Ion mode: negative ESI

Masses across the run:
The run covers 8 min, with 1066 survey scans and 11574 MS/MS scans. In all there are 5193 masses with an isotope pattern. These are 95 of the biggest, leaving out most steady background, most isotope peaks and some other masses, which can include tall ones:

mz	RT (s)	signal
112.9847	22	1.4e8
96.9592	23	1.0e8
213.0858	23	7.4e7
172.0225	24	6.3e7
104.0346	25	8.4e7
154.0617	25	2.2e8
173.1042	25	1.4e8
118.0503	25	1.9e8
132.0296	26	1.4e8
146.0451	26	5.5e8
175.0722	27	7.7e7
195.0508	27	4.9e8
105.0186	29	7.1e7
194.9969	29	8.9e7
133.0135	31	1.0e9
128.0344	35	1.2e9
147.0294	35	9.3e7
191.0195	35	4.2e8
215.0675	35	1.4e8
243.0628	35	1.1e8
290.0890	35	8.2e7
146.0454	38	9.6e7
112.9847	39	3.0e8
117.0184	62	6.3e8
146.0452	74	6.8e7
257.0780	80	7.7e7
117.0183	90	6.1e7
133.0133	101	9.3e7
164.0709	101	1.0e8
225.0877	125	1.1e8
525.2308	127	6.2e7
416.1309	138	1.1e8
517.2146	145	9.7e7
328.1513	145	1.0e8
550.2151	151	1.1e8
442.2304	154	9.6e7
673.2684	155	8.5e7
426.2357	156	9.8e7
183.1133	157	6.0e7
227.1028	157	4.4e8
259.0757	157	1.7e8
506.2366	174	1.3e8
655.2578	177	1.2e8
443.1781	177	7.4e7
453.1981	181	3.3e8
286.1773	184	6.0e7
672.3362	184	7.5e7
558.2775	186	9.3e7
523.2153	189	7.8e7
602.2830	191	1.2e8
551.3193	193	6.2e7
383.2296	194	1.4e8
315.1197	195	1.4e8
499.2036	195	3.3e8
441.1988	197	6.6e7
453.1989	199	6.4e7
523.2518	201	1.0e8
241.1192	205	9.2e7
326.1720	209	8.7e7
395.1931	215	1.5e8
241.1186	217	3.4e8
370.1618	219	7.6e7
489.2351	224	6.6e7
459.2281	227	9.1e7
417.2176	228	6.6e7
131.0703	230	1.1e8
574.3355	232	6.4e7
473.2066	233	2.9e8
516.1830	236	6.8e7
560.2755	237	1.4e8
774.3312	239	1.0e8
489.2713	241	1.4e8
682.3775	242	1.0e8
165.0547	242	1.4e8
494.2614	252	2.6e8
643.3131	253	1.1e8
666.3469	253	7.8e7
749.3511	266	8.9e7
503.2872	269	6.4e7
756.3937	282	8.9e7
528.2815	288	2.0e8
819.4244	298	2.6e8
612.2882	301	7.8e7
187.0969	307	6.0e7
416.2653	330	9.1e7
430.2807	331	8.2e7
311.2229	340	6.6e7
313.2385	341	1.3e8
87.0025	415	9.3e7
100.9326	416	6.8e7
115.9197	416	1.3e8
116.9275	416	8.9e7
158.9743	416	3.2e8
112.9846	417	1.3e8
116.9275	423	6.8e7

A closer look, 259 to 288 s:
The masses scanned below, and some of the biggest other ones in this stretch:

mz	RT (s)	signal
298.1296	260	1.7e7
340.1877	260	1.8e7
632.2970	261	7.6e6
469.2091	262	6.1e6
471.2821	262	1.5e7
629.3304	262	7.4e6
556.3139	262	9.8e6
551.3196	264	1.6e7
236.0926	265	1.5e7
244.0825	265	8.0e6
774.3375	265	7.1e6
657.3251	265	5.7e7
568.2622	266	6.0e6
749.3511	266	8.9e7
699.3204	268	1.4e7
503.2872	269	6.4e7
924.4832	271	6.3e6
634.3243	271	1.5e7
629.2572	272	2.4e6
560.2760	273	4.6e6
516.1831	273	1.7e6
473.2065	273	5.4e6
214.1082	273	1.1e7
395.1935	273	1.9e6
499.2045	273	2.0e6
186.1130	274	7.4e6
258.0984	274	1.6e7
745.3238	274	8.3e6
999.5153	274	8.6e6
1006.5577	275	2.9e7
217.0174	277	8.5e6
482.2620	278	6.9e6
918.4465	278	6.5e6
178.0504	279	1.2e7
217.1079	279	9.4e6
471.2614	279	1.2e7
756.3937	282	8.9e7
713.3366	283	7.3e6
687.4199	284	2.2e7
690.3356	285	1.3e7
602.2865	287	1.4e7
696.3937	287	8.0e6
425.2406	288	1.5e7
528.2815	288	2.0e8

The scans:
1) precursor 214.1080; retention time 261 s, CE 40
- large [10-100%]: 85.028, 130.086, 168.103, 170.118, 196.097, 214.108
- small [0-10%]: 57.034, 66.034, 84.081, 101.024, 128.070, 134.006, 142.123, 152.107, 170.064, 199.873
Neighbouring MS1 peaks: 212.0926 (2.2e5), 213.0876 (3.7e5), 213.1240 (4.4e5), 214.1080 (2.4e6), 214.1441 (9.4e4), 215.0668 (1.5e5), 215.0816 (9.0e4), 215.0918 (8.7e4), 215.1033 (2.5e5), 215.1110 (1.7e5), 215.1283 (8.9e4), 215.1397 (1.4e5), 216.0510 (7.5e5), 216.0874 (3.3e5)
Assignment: Ion formula C10H16NO4-; adduct and structure open.

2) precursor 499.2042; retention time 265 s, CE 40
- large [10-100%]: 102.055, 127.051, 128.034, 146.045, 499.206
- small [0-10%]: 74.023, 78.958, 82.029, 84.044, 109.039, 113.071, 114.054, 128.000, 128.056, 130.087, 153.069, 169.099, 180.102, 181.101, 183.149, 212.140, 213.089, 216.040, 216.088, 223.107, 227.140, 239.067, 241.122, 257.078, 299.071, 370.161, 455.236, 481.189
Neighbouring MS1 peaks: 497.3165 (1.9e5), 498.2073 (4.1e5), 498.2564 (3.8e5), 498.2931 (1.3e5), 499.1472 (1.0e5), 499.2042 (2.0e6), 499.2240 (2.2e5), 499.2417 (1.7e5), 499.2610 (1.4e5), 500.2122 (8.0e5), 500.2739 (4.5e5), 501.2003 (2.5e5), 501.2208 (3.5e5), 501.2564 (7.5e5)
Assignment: Small ions: 128.034 C5H6NO3-, 102.055 C4H8NO2-. Formula: undetermined. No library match.

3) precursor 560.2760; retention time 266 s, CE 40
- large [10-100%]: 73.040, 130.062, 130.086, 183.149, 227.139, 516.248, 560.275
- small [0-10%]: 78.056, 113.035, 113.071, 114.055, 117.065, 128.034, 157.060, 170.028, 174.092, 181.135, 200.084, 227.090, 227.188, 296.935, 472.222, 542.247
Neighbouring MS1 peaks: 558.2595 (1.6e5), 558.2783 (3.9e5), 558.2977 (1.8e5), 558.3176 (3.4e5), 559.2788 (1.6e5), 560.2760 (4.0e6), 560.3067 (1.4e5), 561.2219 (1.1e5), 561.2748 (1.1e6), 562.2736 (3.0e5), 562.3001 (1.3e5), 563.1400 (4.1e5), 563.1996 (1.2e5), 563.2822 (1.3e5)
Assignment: Ion formula probably C24H42N5O8S-.

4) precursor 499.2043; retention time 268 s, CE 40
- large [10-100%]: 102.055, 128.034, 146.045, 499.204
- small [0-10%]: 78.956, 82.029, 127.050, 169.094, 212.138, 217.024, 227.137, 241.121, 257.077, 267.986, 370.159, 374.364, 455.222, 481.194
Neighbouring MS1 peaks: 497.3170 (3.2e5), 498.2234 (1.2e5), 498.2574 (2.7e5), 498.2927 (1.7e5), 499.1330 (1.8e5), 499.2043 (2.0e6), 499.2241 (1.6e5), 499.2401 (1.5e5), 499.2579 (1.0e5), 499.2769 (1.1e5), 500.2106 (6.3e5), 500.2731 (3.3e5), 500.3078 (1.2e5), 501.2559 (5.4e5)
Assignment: Ion formula C21H31N4O10-; adduct and structure open.

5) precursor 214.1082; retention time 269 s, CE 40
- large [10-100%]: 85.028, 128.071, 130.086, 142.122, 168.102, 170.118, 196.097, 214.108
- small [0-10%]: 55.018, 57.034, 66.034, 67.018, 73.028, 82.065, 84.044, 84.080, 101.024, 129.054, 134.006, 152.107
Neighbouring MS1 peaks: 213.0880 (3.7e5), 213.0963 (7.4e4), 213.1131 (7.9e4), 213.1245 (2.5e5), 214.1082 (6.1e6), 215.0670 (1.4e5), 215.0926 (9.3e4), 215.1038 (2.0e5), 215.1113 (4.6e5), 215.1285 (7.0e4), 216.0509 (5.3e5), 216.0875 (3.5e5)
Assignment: Ion formula C10H16NO4-; adduct and structure open.

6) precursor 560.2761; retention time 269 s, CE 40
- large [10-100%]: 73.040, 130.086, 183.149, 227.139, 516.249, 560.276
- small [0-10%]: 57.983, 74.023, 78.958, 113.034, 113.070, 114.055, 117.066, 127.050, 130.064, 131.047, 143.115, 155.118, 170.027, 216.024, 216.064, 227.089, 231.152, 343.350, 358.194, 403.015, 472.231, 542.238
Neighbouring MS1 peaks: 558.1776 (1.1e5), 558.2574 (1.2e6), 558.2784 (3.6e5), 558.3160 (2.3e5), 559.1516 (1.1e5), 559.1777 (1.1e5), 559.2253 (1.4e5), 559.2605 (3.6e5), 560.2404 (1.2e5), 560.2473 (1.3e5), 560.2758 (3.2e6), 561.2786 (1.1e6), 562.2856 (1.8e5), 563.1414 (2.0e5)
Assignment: Ion formula probably C24H42N5O8S-.

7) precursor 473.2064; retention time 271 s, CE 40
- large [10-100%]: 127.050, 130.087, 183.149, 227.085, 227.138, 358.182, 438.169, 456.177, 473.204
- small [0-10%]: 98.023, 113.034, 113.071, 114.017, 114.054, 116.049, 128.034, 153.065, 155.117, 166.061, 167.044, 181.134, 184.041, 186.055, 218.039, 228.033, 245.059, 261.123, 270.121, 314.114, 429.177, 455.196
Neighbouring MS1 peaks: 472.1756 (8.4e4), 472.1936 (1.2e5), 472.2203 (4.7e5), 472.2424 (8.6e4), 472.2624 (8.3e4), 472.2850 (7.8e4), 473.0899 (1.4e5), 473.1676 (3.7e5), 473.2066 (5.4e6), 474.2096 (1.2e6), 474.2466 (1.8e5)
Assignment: Likely magnesium adduct ion: MgC18H33N4O9-.

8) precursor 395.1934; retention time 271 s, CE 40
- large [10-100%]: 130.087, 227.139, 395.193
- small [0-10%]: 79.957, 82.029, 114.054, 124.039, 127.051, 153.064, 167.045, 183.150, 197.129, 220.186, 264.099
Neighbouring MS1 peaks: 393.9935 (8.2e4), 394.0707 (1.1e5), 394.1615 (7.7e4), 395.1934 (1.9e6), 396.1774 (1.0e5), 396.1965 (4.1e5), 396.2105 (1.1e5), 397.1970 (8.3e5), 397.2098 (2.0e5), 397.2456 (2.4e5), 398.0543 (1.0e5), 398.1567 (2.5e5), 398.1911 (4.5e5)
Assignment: Ion formula C18H27N4O6-; adduct and structure open. Class: Polypeptides.

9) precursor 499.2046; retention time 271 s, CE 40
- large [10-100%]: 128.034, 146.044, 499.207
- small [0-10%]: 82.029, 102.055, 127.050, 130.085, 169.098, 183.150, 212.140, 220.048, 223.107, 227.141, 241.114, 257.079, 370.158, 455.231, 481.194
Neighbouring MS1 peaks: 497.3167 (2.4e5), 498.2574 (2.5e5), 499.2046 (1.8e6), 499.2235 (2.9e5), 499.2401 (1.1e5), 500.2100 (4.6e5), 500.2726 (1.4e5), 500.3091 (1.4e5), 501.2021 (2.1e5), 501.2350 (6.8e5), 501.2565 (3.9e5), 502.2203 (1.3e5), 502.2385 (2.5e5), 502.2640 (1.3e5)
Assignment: Small ions: 128.034 C5H6NO3-, 102.055 C4H8NO2-. Formula candidates: C21H31N4O10- 0.27. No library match.

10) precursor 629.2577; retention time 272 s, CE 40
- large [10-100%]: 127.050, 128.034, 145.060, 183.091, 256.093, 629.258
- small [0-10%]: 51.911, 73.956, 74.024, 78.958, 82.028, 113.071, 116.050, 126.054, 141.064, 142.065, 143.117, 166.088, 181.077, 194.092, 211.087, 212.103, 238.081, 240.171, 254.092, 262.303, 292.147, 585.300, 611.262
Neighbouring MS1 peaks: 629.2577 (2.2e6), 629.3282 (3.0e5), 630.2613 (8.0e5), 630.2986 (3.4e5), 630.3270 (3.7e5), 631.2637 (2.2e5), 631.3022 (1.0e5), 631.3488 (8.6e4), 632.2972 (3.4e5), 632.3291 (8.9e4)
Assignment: Small ions: 128.034 C5H6NO3-, 74.024 C2H4NO2-. Formula: undetermined. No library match.

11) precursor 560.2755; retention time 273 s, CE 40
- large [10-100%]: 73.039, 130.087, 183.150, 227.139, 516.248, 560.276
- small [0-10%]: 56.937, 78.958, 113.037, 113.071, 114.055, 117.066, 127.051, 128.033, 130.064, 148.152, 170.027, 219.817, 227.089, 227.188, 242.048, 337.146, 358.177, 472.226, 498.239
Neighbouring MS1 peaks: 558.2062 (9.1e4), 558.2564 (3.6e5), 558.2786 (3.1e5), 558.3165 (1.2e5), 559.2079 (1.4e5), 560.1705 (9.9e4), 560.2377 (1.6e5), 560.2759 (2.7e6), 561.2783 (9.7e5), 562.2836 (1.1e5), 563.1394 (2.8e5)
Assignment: Ion formula probably C24H42N5O8S-.

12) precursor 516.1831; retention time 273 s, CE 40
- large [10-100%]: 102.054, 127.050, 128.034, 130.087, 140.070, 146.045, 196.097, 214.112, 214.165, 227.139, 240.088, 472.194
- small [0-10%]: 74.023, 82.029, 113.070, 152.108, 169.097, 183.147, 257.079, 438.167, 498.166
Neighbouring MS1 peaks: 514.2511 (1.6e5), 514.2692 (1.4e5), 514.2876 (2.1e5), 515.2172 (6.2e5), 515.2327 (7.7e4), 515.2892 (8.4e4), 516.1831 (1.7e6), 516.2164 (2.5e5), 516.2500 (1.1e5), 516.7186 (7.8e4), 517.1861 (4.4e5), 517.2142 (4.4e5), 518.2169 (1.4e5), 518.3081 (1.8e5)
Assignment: Small ions: 152.108 C9H14NO-, 128.034 C5H6NO3-, 102.054 C4H8NO2-, 74.023 C2H4NO2-. Formula: undetermined. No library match.

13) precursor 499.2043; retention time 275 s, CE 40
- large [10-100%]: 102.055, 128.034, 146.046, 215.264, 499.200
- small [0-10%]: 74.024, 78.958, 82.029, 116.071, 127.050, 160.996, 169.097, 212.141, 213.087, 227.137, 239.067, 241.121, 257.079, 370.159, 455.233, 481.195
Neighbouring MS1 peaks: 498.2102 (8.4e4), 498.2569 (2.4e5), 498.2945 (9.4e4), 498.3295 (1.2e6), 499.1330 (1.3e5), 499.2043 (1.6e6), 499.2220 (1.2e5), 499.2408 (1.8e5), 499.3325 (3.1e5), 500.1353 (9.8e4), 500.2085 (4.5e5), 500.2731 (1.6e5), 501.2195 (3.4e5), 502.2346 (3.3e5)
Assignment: Ion formula C21H31N4O10-; adduct and structure open.

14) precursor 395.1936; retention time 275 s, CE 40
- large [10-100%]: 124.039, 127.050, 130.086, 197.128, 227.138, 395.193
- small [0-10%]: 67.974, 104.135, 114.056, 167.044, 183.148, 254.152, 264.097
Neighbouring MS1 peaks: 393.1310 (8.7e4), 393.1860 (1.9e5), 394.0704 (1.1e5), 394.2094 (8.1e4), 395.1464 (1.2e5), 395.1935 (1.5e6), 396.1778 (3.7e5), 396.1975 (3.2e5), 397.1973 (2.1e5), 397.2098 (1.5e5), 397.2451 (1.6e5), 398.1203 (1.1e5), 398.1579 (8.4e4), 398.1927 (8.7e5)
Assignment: C18H27N4O6-; most likely C18H28N4O6 as [M-H]-. No structure assigned.
Candidates for C18H28N4O6 [M-H]-, with the chance of each: CCC(C)C(NC(=O)C1CCCN1C(=O)CNC(=O)C1CCC(=O)N1)C(=O)O (in silico): 9%; CC(C)CC(NC(=O)C1CCCN1C(=O)CNC(=O)C1CCC(=O)N1)C(=O)O (in silico): 7%; not listed: 84%

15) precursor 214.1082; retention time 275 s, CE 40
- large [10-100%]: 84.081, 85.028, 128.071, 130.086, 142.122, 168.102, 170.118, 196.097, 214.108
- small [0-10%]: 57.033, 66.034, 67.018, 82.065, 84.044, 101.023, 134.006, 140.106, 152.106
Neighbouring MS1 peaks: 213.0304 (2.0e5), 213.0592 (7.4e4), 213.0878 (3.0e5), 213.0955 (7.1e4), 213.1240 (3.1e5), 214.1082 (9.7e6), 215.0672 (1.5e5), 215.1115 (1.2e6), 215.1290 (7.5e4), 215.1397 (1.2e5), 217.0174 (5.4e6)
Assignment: Ion formula C10H16NO4-; adduct and structure open.

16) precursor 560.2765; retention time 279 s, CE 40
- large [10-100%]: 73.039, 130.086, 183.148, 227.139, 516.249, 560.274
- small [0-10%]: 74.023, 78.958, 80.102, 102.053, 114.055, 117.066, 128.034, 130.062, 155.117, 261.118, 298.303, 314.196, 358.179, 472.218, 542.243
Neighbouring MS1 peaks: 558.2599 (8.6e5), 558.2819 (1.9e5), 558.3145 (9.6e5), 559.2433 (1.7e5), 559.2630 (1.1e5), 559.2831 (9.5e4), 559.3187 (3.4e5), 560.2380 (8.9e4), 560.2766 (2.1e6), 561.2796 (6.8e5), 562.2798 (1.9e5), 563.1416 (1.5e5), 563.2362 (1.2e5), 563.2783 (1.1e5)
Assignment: Ion formula probably C24H42N5O8S-.

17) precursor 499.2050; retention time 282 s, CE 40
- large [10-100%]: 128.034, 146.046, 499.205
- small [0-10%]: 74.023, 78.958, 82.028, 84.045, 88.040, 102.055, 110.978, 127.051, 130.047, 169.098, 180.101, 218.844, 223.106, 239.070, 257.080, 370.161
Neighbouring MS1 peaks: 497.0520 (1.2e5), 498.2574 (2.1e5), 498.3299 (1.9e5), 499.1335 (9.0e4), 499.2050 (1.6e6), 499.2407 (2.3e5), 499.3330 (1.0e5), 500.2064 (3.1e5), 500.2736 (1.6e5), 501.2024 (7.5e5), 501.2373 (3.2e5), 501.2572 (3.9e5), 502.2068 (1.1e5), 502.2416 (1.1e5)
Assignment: Small ions: 128.034 C5H6NO3-, 102.055 C4H8NO2-. Formula: undetermined. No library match.

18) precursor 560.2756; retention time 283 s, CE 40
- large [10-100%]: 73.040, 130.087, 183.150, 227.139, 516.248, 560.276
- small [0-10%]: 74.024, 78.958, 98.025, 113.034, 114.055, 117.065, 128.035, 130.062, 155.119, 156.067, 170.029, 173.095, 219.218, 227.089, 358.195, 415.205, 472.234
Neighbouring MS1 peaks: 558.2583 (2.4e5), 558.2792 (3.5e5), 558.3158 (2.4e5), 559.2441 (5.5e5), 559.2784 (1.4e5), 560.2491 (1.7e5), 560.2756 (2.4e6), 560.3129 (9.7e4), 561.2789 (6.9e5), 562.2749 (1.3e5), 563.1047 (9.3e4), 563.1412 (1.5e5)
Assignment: Ion formula probably C24H42N5O8S-.

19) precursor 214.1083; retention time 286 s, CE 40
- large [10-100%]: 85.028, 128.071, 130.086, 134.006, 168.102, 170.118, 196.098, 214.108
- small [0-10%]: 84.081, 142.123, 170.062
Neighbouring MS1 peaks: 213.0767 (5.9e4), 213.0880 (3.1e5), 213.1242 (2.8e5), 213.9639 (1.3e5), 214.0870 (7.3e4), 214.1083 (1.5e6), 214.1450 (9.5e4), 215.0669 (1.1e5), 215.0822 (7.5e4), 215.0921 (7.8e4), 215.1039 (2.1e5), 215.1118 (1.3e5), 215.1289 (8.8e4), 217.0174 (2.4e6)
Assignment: Ion formula C10H16NO4-; adduct and structure open.

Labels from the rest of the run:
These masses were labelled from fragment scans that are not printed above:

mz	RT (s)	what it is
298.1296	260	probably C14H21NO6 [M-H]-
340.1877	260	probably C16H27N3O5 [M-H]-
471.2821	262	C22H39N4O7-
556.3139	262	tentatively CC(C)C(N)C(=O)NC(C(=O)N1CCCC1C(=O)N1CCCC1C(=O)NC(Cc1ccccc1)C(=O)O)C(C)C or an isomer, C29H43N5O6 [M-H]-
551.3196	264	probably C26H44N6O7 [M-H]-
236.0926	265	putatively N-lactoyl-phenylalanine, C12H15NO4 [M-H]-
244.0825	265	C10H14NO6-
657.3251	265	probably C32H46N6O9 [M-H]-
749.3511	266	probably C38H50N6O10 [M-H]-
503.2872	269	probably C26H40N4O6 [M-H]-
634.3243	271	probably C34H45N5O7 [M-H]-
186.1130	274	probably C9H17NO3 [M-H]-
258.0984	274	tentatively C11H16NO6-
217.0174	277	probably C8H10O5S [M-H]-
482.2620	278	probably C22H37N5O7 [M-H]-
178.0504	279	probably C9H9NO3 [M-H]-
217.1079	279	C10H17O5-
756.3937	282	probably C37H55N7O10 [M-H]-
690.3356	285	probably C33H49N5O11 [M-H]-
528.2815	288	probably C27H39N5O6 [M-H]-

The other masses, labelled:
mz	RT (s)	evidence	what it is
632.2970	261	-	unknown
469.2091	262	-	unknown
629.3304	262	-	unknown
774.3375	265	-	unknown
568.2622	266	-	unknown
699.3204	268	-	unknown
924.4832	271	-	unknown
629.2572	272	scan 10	unknown
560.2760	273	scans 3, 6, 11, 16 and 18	tentatively C24H42N5O8S-
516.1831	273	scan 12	unknown
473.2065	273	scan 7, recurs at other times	probably a magnesium adduct ion (perhaps background, or a peak's tail)
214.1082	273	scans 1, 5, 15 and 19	C10H16NO4-
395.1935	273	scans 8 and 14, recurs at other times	probably C18H28N4O6 [M-H]- (perhaps background, or a peak's tail)
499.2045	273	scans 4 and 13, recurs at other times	C21H31N4O10- (perhaps background, or a peak's tail)
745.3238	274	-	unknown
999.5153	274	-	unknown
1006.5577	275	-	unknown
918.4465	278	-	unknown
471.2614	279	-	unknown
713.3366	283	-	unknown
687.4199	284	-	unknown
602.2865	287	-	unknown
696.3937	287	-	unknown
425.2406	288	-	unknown